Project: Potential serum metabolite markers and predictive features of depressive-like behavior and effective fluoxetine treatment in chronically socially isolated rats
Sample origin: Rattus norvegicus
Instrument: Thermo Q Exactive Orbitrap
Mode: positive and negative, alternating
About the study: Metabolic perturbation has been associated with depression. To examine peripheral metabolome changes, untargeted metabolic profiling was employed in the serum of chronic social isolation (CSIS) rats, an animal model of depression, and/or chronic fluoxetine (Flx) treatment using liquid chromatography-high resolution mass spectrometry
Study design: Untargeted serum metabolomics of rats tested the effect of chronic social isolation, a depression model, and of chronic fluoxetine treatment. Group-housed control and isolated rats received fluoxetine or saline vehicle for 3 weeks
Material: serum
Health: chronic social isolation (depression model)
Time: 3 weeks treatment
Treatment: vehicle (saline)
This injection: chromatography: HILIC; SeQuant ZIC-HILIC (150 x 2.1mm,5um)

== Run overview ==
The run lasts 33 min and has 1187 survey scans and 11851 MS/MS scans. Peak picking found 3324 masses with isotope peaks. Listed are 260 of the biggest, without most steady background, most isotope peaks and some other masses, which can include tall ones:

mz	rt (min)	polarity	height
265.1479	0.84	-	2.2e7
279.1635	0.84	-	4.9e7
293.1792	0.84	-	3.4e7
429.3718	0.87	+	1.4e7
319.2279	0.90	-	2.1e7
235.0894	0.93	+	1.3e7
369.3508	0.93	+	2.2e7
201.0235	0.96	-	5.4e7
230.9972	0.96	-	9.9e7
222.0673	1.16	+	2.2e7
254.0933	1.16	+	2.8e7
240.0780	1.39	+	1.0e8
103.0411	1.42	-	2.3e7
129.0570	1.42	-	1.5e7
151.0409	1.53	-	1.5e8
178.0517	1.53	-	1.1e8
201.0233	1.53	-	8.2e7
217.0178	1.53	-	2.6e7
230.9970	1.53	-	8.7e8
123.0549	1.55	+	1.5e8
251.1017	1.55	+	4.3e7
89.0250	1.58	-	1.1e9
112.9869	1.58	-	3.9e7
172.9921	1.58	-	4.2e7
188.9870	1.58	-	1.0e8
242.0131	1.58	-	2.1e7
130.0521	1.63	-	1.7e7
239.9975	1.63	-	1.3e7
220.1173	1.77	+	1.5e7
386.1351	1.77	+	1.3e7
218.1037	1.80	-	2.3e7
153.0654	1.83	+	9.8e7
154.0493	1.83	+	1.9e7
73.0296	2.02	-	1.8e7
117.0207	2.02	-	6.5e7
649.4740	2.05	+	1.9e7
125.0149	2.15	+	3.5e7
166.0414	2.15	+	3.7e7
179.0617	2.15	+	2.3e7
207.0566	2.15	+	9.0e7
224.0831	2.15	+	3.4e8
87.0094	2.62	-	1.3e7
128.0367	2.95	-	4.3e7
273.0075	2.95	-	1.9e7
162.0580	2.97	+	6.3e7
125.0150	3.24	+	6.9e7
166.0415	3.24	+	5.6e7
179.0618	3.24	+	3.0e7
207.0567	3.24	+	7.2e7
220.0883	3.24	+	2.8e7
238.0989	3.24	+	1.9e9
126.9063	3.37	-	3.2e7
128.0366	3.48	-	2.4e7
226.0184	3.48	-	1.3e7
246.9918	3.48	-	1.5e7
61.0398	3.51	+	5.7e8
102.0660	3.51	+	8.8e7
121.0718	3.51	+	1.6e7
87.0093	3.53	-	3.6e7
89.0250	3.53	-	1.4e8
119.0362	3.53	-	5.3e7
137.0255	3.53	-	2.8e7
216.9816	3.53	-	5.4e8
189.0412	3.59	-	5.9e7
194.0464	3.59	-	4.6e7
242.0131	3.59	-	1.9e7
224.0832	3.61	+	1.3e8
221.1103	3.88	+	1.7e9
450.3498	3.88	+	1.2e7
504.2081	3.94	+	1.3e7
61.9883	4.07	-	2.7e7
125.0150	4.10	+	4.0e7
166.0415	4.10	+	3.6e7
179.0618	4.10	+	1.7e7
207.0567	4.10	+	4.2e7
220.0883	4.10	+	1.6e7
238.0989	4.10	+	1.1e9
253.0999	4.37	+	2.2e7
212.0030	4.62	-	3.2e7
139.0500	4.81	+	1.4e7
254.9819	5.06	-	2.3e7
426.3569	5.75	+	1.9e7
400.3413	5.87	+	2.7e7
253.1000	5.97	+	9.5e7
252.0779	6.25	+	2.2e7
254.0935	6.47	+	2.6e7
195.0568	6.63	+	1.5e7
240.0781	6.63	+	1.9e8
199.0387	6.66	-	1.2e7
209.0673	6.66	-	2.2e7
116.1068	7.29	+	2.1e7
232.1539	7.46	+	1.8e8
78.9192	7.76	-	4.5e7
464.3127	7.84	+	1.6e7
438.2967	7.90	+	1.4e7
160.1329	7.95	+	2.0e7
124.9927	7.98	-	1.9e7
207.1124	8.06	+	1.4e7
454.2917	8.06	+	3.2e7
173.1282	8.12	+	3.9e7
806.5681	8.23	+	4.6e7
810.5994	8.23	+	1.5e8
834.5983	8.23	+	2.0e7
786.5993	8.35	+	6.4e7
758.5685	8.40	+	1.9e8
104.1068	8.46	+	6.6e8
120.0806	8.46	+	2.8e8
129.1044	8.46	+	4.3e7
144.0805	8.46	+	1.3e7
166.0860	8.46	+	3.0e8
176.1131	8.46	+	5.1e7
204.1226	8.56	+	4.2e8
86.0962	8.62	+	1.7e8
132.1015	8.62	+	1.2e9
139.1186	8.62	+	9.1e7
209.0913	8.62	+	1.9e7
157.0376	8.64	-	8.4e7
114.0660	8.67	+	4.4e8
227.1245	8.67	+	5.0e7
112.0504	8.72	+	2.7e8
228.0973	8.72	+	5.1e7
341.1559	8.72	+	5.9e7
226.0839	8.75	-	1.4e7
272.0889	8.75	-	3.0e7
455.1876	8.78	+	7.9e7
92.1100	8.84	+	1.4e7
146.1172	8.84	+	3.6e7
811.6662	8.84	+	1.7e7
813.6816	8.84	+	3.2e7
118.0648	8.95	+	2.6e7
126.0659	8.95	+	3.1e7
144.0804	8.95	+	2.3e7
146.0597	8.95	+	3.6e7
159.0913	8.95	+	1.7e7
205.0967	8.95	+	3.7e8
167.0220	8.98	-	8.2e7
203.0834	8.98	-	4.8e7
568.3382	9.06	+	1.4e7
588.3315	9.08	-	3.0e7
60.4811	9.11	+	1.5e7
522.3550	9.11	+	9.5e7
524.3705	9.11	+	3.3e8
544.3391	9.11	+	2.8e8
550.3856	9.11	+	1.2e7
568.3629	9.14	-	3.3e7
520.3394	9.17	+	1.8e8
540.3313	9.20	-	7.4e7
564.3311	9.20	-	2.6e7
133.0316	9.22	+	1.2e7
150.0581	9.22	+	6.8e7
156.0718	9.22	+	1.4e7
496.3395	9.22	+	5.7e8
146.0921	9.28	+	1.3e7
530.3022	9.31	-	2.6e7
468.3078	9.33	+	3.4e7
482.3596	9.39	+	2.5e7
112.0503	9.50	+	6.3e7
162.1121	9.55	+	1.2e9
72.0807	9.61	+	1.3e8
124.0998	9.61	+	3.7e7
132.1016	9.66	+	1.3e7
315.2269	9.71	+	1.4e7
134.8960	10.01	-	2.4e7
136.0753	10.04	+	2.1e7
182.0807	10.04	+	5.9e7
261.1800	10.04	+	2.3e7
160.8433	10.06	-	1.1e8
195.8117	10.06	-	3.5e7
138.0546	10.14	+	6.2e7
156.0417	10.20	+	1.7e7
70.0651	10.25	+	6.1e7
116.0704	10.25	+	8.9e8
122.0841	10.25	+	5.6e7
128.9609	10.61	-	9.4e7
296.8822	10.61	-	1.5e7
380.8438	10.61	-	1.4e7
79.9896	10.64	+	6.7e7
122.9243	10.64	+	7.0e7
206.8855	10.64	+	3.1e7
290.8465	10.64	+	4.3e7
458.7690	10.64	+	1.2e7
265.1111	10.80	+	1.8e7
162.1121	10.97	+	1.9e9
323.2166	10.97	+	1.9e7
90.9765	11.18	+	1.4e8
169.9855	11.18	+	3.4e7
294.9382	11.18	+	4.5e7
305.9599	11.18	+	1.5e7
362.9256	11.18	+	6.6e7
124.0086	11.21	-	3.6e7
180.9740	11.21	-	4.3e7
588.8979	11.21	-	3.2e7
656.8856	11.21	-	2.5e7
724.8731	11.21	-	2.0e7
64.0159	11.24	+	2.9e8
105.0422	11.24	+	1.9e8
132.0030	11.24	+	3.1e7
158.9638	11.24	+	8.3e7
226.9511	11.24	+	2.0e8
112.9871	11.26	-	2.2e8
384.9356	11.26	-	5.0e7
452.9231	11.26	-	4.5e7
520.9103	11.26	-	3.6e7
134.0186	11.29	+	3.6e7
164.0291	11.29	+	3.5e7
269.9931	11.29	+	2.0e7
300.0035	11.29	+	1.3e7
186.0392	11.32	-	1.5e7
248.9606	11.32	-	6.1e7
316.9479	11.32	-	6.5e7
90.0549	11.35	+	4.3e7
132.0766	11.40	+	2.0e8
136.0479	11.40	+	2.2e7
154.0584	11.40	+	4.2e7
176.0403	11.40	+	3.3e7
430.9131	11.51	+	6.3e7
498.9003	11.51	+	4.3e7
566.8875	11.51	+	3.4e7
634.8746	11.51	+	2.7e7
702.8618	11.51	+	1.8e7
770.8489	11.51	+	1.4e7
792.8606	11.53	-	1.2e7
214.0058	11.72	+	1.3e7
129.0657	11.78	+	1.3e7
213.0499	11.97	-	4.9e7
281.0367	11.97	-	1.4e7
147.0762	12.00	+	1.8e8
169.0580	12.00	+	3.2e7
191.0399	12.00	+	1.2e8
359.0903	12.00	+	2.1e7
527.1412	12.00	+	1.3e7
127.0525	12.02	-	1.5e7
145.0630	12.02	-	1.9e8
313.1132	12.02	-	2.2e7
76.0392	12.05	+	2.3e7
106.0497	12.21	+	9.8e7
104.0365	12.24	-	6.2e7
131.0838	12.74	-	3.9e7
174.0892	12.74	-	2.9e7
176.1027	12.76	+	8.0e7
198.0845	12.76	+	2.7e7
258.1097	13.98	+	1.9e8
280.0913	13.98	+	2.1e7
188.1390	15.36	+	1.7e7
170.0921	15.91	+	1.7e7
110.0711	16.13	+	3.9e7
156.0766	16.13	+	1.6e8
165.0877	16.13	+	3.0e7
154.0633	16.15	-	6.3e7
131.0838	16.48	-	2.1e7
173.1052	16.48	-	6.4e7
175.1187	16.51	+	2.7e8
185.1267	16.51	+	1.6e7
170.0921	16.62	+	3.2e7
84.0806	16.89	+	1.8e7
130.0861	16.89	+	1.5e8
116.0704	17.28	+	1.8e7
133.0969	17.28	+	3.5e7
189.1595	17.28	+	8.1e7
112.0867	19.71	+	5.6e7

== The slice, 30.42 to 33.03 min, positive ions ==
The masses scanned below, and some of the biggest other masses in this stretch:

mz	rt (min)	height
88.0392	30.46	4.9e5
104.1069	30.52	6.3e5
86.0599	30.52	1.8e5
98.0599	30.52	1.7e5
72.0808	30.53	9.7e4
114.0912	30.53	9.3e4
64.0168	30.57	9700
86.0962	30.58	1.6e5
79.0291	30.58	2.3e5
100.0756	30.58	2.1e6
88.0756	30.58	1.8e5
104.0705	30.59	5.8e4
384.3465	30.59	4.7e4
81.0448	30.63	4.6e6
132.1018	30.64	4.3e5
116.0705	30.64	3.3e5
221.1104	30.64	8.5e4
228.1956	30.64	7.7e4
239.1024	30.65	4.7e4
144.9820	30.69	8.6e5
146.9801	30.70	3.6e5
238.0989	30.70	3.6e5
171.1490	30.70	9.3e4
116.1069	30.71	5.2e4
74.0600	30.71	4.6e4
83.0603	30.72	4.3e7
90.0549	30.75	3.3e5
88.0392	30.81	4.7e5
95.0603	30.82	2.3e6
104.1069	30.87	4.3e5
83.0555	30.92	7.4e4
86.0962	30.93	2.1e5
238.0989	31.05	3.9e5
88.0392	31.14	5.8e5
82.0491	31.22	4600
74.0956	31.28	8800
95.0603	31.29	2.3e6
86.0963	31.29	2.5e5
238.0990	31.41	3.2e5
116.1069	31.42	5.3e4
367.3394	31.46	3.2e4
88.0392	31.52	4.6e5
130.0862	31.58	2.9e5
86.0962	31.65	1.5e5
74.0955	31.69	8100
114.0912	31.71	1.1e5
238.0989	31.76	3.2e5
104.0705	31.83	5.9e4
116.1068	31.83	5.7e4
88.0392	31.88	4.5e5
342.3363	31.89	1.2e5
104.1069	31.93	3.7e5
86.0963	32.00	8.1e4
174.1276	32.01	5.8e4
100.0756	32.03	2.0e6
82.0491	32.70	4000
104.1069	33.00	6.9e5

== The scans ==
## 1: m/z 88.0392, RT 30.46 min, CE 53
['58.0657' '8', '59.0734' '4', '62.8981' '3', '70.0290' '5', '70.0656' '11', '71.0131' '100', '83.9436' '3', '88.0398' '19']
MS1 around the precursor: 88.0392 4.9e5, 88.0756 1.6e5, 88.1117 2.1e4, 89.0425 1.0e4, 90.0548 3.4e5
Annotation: Ion formula C3H6NO2+; adduct and structure open.
Annotated peaks:
  70.0290 C3H4NO+
  71.0131 C3H3O2+
  88.0398 precursor

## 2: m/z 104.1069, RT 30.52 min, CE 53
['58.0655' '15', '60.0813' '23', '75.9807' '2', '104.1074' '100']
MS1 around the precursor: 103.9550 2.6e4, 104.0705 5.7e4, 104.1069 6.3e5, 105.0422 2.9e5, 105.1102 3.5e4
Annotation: Ion formula C5H14NO+; adduct and structure open.
Annotated peaks:
  58.0655 C3H8N+
  60.0813 C3H10N+
  104.1074 precursor

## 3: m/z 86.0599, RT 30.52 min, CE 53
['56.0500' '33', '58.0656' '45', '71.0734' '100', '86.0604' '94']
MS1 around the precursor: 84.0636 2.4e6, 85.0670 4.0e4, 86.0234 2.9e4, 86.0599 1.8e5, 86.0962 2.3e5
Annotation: Ion C4H8NO+, likely [M+H]+ of C4H7NO; structure open. The spectrum may be mixed.

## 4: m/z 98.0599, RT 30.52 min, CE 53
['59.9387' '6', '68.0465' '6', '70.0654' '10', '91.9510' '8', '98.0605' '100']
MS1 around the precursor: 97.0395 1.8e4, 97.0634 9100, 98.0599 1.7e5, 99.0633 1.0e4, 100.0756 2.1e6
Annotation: Tentative composition C5H8NO+.

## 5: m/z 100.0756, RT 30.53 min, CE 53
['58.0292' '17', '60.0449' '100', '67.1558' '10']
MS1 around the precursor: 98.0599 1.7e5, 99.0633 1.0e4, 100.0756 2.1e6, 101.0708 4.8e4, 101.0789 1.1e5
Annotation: Ion formula C5H10NO+; adduct and structure open.
Annotated peaks:
  58.0292 C2H4NO+
  60.0449 C2H6NO+

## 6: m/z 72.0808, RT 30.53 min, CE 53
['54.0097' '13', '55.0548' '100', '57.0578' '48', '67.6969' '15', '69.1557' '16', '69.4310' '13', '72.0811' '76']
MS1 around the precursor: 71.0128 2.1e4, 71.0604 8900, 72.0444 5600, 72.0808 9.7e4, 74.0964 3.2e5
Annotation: Ion formula C4H10N+; adduct and structure open.
Annotated peaks:
  55.0548 C4H7+
  72.0811 precursor

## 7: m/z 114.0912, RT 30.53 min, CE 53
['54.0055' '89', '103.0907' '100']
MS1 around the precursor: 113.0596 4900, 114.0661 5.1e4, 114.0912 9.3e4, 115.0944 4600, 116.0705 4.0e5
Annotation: Tentative composition C6H12NO+. This scan alone may not settle the call. Much of the strong signal is not assigned to this ion.

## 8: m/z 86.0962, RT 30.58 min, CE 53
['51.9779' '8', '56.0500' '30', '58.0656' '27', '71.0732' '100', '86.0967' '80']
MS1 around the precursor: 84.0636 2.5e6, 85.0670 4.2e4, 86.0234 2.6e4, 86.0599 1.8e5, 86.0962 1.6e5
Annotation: Ion formula C5H12N+; adduct and structure open. Class: Organonitrogen compounds.
Annotated peaks:
  56.0500 C3H6N+
  58.0656 C3H8N+
  86.0967 precursor

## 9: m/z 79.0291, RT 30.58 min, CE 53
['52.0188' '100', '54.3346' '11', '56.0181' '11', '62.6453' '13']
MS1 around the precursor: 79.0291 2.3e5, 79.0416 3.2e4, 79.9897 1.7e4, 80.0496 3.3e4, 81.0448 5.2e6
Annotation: Ion C4H3N2+, likely [M+H]+ of C4H2N2; structure open. This scan alone may not settle the call.
Annotated peaks:
  52.0188 C3H2N+

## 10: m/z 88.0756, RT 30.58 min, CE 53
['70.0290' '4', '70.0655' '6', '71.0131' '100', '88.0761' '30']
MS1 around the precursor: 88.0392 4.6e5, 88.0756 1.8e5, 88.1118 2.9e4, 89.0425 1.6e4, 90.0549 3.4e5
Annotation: Tentative composition C4H10NO+. Much of the strong signal is not assigned to this ion. The spectrum may be mixed.

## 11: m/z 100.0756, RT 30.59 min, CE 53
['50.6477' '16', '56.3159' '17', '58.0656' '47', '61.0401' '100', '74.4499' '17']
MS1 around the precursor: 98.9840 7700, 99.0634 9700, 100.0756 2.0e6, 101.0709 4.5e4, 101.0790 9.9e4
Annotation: Tentative composition C5H10NO+. Much of the strong signal is not assigned to this ion.

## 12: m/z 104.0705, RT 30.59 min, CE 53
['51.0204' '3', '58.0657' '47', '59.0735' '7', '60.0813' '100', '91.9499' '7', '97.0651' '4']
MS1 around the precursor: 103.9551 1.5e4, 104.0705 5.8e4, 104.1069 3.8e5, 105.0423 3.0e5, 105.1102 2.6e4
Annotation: Ion C4H10NO2+, likely [M+H]+ of C4H9NO2; structure open. The spectrum may be mixed.
Annotated peaks:
  58.0657 C3H8N+
  60.0813 C3H10N+

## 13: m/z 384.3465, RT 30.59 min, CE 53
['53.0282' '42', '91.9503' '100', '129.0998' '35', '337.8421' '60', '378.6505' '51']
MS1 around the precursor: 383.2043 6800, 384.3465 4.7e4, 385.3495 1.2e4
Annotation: Tentative composition C23H46NO3+. Much of the strong signal is not assigned to this ion.

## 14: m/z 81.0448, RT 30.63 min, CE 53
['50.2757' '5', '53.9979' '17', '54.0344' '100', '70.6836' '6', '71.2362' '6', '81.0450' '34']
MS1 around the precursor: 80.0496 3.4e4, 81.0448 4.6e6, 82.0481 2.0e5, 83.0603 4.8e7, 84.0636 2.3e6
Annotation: Ion C4H5N2+, likely [M+H]+ of C4H4N2; structure open.
Annotated peaks:
  54.0344 C3H4N+
  81.0450 precursor
Ranked candidates for C4H4N2 [M+H]+:
  Pyrimidine, c1cncnc1 0.29
  Pyridazine, c1ccnnc1 0.07
  Pyrazine, c1cnccn1 0.07
  not listed 0.57

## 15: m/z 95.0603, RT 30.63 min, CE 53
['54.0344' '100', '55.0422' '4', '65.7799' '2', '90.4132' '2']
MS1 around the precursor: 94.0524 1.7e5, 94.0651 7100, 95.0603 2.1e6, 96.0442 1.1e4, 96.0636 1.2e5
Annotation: Ion formula C5H7N2+; adduct and structure open.
Annotated peaks:
  54.0344 C3H4N+

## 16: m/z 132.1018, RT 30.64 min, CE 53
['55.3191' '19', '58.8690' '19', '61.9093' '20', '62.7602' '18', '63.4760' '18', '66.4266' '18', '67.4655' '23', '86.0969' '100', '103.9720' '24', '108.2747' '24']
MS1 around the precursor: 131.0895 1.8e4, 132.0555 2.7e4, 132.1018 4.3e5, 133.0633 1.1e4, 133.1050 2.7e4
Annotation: Ion C6H14NO2+, likely [M+H]+ of C6H13NO2; structure open. Much of the strong signal is not assigned to this ion.

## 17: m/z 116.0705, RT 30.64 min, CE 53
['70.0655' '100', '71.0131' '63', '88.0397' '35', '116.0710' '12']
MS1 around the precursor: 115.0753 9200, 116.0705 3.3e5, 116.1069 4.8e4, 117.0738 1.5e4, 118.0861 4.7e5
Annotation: Tentatively Proline, O=C(O)C1CCCN1 (C5H9NO2, [M+H]+). Class: Carboxylic acids and derivatives.
Annotated peaks:
  70.0655 C4H8N+
  71.0131 C3H3O2+
  88.0397 C3H6NO2+
  116.0710 precursor
Ranked candidates for C5H9NO2 [M+H]+:
  Proline, O=C(O)C1CCCN1 0.59
  not listed 0.41

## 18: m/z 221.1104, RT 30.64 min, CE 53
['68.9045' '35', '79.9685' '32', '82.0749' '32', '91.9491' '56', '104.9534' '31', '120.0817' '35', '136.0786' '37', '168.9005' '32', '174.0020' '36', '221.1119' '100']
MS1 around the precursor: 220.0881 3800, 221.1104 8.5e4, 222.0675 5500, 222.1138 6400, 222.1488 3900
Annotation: Ion formula C12H17N2S+; adduct and structure open. This scan alone may not settle the call. Much of the strong signal is not assigned to this ion.

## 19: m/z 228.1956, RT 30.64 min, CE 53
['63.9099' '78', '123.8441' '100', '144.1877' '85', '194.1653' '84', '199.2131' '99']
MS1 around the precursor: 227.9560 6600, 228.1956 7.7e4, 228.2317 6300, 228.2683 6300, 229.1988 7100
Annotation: Tentative composition C13H26NO2+. Much of the strong signal is not assigned to this ion.

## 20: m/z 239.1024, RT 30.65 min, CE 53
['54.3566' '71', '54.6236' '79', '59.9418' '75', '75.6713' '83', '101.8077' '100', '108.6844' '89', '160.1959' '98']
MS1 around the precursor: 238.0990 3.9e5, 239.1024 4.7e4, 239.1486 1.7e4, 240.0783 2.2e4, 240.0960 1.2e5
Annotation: Tentative composition C11H15N2O4+. This scan alone may not settle the call. Much of the strong signal is not assigned to this ion.

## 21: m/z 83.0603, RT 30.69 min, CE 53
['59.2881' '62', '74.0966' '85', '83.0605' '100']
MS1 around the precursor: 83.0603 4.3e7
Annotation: Ion formula C4H7N2+; adduct and structure open. This scan alone may not settle the call. Much of the strong signal is not assigned to this ion.

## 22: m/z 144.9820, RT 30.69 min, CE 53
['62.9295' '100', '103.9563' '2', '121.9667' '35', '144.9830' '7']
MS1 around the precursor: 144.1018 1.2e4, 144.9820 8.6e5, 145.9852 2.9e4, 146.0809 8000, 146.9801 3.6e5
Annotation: Reads as inorganic or metal-containing ion.

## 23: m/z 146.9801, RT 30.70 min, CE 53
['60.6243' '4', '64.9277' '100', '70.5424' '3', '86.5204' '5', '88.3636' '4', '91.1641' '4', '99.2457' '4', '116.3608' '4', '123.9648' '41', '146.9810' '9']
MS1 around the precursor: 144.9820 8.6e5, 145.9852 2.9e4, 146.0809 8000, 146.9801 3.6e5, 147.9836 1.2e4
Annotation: Reads as inorganic or metal-containing ion.

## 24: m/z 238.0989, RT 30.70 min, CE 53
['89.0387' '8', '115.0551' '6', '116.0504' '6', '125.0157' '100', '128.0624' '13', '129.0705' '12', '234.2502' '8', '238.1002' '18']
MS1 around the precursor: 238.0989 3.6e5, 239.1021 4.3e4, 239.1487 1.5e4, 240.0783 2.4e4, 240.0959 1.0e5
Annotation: Tentative: Ketamine (C13H16ClNO, [M+H]+), CNC1(c2ccccc2Cl)CCCCC1=O, or a close isomer.
Annotated peaks:
  89.0387 C7H5+
  115.0551 C9H7+
  125.0157 C7H6Cl+
  128.0624 C10H8+•
  129.0705 C10H9+
  238.1002 precursor

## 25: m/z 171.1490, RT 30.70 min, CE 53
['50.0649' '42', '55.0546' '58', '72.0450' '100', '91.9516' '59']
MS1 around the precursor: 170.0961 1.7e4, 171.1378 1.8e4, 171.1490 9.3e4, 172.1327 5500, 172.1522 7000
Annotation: Ion formula C9H19N2O+; adduct and structure open.
Annotated peaks:
  55.0546 C4H7+
  72.0450 C3H6NO+

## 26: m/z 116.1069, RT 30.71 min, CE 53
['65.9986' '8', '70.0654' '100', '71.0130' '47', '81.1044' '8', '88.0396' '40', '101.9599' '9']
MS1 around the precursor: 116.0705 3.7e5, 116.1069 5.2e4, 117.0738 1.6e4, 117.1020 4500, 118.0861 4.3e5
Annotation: Ion formula C6H14NO+; adduct and structure open.
Annotated peaks:
  70.0654 C4H8N+

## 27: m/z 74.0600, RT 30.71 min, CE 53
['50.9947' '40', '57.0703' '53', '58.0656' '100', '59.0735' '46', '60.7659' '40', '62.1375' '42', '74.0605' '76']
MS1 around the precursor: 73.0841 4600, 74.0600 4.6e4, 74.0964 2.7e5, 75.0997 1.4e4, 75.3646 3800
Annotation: Ion formula C3H8NO+; adduct and structure open. The spectrum may be mixed.

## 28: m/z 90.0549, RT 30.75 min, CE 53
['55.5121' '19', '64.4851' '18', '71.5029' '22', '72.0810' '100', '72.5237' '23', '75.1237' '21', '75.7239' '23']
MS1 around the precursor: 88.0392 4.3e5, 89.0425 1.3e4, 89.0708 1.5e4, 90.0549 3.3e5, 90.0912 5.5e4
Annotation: Ion formula C3H8NO2+; adduct and structure open. This scan alone may not settle the call. Much of the strong signal is not assigned to this ion.

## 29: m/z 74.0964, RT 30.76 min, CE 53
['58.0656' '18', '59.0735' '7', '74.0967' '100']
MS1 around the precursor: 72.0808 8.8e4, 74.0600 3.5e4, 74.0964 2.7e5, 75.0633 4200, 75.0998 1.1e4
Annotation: Ion formula C4H12N+; adduct and structure open.
Annotated peaks:
  58.0656 C3H8N+
  74.0967 precursor

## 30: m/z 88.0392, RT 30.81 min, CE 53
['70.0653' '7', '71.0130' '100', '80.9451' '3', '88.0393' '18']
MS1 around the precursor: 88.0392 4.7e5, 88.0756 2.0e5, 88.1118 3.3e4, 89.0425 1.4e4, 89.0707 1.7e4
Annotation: Ion formula C3H6NO2+; adduct and structure open.
Annotated peaks:
  71.0130 C3H3O2+
  88.0393 precursor

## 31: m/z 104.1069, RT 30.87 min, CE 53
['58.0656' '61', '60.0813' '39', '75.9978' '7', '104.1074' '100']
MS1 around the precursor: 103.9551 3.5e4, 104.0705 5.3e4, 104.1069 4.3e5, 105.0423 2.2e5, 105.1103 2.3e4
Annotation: Ion formula C5H14NO+; adduct and structure open.
Annotated peaks:
  58.0656 C3H8N+
  60.0813 C3H10N+
  104.1074 precursor

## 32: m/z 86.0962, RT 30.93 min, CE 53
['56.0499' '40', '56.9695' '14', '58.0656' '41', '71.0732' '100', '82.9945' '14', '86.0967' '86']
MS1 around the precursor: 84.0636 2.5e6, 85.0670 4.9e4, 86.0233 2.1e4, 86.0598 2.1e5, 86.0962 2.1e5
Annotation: Ion formula C5H12N+; adduct and structure open.
Annotated peaks:
  56.0499 C3H6N+
  58.0656 C3H8N+
  86.0967 precursor

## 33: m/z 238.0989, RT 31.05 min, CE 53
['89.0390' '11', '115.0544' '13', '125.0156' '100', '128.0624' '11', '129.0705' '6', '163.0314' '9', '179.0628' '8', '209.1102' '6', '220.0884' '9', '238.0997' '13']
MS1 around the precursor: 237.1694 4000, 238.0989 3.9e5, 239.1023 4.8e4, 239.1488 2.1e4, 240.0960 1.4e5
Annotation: Ion formula C13H17ClNO+; adduct and structure open. Class: Benzene and substituted derivatives.
Annotated peaks:
  89.0390 C7H5+
  115.0544 C9H7+
  125.0156 C7H6Cl+
  128.0624 C10H8+•
  129.0705 C10H9+
  163.0314 C10H8Cl+
  179.0628 C11H12Cl+
  238.0997 precursor

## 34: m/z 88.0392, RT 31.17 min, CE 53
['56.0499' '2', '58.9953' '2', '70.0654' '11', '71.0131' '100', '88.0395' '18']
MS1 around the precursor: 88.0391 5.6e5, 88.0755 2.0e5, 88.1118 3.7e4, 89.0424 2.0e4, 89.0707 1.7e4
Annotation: Ion formula C3H6NO2+; adduct and structure open.
Annotated peaks:
  71.0131 C3H3O2+
  88.0395 precursor

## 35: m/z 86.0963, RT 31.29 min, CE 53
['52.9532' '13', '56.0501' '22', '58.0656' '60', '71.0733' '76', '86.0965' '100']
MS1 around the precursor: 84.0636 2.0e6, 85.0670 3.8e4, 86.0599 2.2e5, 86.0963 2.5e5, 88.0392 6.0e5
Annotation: Ion formula C5H12N+; adduct and structure open. Class: Organonitrogen compounds.
Annotated peaks:
  56.0501 C3H6N+
  58.0656 C3H8N+
  86.0965 precursor

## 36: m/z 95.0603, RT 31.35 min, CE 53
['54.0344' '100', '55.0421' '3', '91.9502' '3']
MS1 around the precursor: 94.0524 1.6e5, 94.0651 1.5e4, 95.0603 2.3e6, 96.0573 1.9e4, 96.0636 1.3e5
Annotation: Ion formula C5H7N2+; adduct and structure open.
Annotated peaks:
  54.0344 C3H4N+

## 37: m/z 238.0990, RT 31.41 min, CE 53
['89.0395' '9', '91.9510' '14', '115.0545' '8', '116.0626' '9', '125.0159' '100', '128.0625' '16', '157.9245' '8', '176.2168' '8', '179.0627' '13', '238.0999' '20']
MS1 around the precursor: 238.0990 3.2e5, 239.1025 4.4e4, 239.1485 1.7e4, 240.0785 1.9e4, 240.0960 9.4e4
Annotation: Ion formula C13H17ClNO+; adduct and structure open. Class: Benzene and substituted derivatives.
Annotated peaks:
  89.0395 C7H5+
  115.0545 C9H7+
  125.0159 C7H6Cl+
  128.0625 C10H8+•
  179.0627 C11H12Cl+
  238.0999 precursor

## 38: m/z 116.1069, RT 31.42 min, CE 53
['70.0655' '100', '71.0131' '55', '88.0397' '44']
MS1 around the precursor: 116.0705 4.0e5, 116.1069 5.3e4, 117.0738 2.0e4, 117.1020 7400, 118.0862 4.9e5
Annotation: Ion formula C6H14NO+; adduct and structure open.
Annotated peaks:
  70.0655 C4H8N+

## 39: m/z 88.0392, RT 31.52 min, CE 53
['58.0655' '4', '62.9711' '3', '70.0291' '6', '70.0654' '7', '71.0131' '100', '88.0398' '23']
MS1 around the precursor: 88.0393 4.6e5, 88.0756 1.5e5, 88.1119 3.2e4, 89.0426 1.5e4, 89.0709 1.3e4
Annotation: Ion formula C3H6NO2+; adduct and structure open.
Annotated peaks:
  70.0291 C3H4NO+
  71.0131 C3H3O2+
  88.0398 precursor

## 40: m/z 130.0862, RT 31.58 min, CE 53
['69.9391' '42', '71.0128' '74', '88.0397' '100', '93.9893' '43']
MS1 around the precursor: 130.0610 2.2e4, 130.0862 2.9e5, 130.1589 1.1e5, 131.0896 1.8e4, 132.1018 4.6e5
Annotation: Ion formula C6H12NO2+; adduct and structure open.
Annotated peaks:
  71.0128 C3H3O2+
  88.0397 C3H6NO2+

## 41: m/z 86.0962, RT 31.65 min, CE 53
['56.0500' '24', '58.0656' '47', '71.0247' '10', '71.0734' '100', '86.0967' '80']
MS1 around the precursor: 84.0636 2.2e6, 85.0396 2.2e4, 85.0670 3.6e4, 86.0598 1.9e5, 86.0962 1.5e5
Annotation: Ion formula C5H12N+; adduct and structure open. Class: Organonitrogen compounds.
Annotated peaks:
  56.0500 C3H6N+
  58.0656 C3H8N+
  86.0967 precursor

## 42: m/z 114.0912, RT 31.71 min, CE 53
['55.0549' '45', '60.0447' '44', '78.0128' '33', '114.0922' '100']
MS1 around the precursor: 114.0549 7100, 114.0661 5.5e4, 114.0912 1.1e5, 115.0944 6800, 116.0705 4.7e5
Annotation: Ion formula C6H12NO+; adduct and structure open.
Annotated peaks:
  55.0549 C4H7+
  60.0447 C2H6NO+
  114.0922 precursor
Ranked candidates for C6H11NO [M+H]+:
  1-cyclobutyloxyethenamine, C=C(N)OC1CCC1 0.27
  cyclobutyl ethanimidate, CC(=N)OC1CCC1 0.06
  not listed 0.67

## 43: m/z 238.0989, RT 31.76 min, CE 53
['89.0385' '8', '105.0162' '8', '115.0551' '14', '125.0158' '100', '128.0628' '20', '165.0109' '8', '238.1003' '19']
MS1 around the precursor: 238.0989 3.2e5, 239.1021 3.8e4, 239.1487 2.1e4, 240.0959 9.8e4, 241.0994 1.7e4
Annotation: C13H16ClNO, [M+H]+: Ketamine or an isomer (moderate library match). CNC1(c2ccccc2Cl)CCCCC1=O. Belongs to Benzenoids > Benzene and substituted derivatives.
Annotated peaks:
  89.0385 C7H5+
  115.0551 C9H7+
  125.0158 C7H6Cl+
  128.0628 C10H8+•
  165.0109 C9H6ClO+
  238.1003 precursor

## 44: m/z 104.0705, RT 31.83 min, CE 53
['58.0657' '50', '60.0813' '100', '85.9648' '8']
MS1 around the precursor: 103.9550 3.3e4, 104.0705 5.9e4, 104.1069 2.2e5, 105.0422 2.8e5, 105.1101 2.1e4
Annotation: Ion C4H10NO2+, likely [M+H]+ of C4H9NO2; structure open.
Annotated peaks:
  58.0657 C3H8N+
  60.0813 C3H10N+
Ranked candidates for C4H9NO2 [M+H]+:
  N-Ethylglycine, CCNCC(=O)O 0.26
  Dimethylglycine, CN(C)CC(=O)O 0.06
  propylcarbamic acid, CCCNC(=O)O 0.05
  not listed 0.63

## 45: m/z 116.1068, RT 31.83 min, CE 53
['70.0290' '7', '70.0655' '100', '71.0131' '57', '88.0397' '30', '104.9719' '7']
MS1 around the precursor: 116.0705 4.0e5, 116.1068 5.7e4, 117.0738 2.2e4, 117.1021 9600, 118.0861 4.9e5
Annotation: Ion formula C6H14NO+; adduct and structure open.
Annotated peaks:
  70.0655 C4H8N+

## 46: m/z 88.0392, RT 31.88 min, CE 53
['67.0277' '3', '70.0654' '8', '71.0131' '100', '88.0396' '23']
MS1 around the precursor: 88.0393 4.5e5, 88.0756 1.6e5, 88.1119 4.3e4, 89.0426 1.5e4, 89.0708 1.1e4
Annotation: Ion formula C3H6NO2+; adduct and structure open.
Annotated peaks:
  71.0131 C3H3O2+
  88.0396 precursor

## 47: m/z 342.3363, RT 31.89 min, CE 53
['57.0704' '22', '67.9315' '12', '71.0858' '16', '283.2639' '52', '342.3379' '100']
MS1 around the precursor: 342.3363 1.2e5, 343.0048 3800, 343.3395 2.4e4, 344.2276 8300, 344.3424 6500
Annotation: Ion formula C21H44NO2+; adduct and structure open.
Annotated peaks:
  57.0704 C4H9+
  71.0858 C5H11+
  283.2639 C18H35O2+
  342.3379 precursor
Ranked candidates for C21H44NO2 [M]+:
  hexadecanoylcholine, CCCCCCCCCCCCCCCC(=O)OCC[N+](C)(C)C 0.37
  CCC(C)(CC)CC(C)(C(=O)OCC[N+](C)(C)C)C(C)(CC)CC 0.04
  not listed 0.59

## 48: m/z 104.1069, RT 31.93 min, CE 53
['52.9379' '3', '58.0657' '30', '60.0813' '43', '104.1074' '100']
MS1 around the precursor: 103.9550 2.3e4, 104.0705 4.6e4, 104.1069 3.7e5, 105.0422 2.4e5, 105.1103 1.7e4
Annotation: Ion formula C5H14NO+; adduct and structure open.
Annotated peaks:
  58.0657 C3H8N+
  60.0813 C3H10N+
  104.1074 precursor

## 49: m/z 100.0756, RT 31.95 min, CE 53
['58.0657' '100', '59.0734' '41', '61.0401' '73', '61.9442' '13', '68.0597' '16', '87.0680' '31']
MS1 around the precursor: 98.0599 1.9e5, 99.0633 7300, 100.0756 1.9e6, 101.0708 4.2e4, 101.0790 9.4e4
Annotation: Ion formula C5H10NO+; adduct and structure open.
Annotated peaks:
  58.0657 C3H8N+

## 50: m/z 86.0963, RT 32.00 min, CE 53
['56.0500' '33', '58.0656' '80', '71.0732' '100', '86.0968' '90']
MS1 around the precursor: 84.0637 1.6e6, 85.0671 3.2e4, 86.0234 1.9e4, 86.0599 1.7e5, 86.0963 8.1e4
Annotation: Ion formula C5H12N+; adduct and structure open. Class: Organonitrogen compounds.
Annotated peaks:
  56.0500 C3H6N+
  58.0656 C3H8N+
  86.0968 precursor

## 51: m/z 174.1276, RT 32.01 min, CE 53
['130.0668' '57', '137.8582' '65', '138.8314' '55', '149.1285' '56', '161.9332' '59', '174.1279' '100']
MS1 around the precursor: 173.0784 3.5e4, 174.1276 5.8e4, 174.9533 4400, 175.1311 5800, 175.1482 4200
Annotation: Ion formula C12H16N+; adduct and structure open. This scan alone may not settle the call. Much of the strong signal is not assigned to this ion.

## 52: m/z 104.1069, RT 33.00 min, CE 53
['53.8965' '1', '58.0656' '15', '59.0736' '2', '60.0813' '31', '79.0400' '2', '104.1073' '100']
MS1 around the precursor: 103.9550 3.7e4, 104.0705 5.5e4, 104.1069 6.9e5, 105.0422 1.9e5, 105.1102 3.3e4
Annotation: Tentatively Choline, C[N+](C)(C)CCO (C5H14NO, [M]+).
Annotated peaks:
  58.0656 C3H8N+
  60.0813 C3H10N+
  104.1073 precursor
Ranked candidates for C5H14NO [M]+:
  Choline, C[N+](C)(C)CCO 0.67
  not listed 0.33

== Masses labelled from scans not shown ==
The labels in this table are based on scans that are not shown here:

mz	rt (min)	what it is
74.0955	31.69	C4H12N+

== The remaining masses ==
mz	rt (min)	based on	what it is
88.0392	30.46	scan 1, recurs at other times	C3H6NO2+ (perhaps background, or a peak's tail)
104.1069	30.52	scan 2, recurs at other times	C5H14NO+ (perhaps background, or a peak's tail)
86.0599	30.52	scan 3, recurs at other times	probably C4H7NO [M+H]+ (the spectrum may be mixed) (perhaps background, or a peak's tail)
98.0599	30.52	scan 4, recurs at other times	tentatively C5H8NO+ (perhaps background, or a peak's tail)
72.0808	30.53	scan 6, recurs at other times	C4H10N+ (perhaps background, or a peak's tail)
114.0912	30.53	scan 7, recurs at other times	tentatively C6H12NO+ (the spectrum may be mixed) (perhaps background, or a peak's tail)
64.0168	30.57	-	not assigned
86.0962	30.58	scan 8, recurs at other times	C5H12N+ (perhaps background, or a peak's tail)
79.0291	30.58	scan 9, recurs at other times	probably C4H2N2 [M+H]+ (perhaps background, or a peak's tail)
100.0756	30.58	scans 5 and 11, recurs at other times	C5H10NO+ (perhaps background, or a peak's tail)
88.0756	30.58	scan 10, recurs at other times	tentatively C4H10NO+ (the spectrum may be mixed) (perhaps background, or a peak's tail)
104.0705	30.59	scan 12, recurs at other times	probably C4H9NO2 [M+H]+ (the spectrum may be mixed) (perhaps background, or a peak's tail)
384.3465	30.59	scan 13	tentatively C23H46NO3+ (the spectrum may be mixed)
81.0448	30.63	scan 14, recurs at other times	probably C4H4N2 [M+H]+ (perhaps background, or a peak's tail)
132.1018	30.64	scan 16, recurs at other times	probably C6H13NO2 [M+H]+ (the spectrum may be mixed) (perhaps background, or a peak's tail)
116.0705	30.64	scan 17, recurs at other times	tentatively Proline, C5H9NO2 [M+H]+ (perhaps background, or a peak's tail)
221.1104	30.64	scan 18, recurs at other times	probably C12H17N2S+ (the spectrum may be mixed) (perhaps background, or a peak's tail)
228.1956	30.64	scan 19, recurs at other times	tentatively C13H26NO2+ (the spectrum may be mixed) (perhaps background, or a peak's tail)
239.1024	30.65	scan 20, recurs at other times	tentatively C11H15N2O4+ (the spectrum may be mixed) (perhaps background, or a peak's tail)
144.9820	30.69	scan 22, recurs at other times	probably an inorganic or metal-containing ion (perhaps background, or a peak's tail)
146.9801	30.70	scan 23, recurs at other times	probably an inorganic or metal-containing ion (perhaps background, or a peak's tail)
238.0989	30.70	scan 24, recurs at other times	tentatively Ketamine or an isomer, C13H16ClNO [M+H]+ (perhaps background, or a peak's tail)
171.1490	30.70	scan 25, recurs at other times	C9H19N2O+ (perhaps background, or a peak's tail)
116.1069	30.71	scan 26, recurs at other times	C6H14NO+ (perhaps background, or a peak's tail)
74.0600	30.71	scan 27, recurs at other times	probably C3H8NO+ (the spectrum may be mixed) (perhaps background, or a peak's tail)
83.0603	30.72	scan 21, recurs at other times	probably C4H7N2+ (the spectrum may be mixed) (perhaps background, or a peak's tail)
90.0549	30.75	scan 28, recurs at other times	probably C3H8NO2+ (the spectrum may be mixed) (perhaps background, or a peak's tail)
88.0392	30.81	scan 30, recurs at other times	C3H6NO2+ (perhaps background, or a peak's tail)
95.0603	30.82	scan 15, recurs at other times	C5H7N2+ (perhaps background, or a peak's tail)
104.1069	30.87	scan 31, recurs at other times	C5H14NO+ (perhaps background, or a peak's tail)
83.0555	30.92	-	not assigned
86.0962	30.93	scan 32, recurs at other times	C5H12N+ (perhaps background, or a peak's tail)
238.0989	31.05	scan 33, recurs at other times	C13H17ClNO+ (perhaps background, or a peak's tail)
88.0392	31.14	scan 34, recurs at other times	C3H6NO2+ (perhaps background, or a peak's tail)
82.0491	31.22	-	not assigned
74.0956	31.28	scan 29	C4H12N+
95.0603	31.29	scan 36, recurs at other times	C5H7N2+ (perhaps background, or a peak's tail)
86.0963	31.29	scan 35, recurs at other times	C5H12N+ (perhaps background, or a peak's tail)
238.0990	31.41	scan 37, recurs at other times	C13H17ClNO+ (perhaps background, or a peak's tail)
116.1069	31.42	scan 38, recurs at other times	C6H14NO+ (perhaps background, or a peak's tail)
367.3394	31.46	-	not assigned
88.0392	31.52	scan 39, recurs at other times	C3H6NO2+ (perhaps background, or a peak's tail)
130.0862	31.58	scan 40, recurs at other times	C6H12NO2+ (perhaps background, or a peak's tail)
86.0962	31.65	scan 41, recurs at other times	C5H12N+ (perhaps background, or a peak's tail)
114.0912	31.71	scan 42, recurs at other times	C6H12NO+ (perhaps background, or a peak's tail)
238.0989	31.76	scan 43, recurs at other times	tentatively Ketamine or an isomer, C13H16ClNO [M+H]+ (perhaps background, or a peak's tail)
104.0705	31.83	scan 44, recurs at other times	probably C4H9NO2 [M+H]+ (perhaps background, or a peak's tail)
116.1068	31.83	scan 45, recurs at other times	C6H14NO+ (perhaps background, or a peak's tail)
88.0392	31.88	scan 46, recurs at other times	C3H6NO2+ (perhaps background, or a peak's tail)
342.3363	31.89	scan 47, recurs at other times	C21H44NO2+ (perhaps background, or a peak's tail)
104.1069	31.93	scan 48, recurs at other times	C5H14NO+ (perhaps background, or a peak's tail)
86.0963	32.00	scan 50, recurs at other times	C5H12N+ (perhaps background, or a peak's tail)
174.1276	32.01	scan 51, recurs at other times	probably C12H16N+ (the spectrum may be mixed) (perhaps background, or a peak's tail)
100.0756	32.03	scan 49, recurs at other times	C5H10NO+ (perhaps background, or a peak's tail)
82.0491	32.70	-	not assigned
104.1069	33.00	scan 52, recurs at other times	tentatively Choline, C5H14NO [M]+ (perhaps background, or a peak's tail)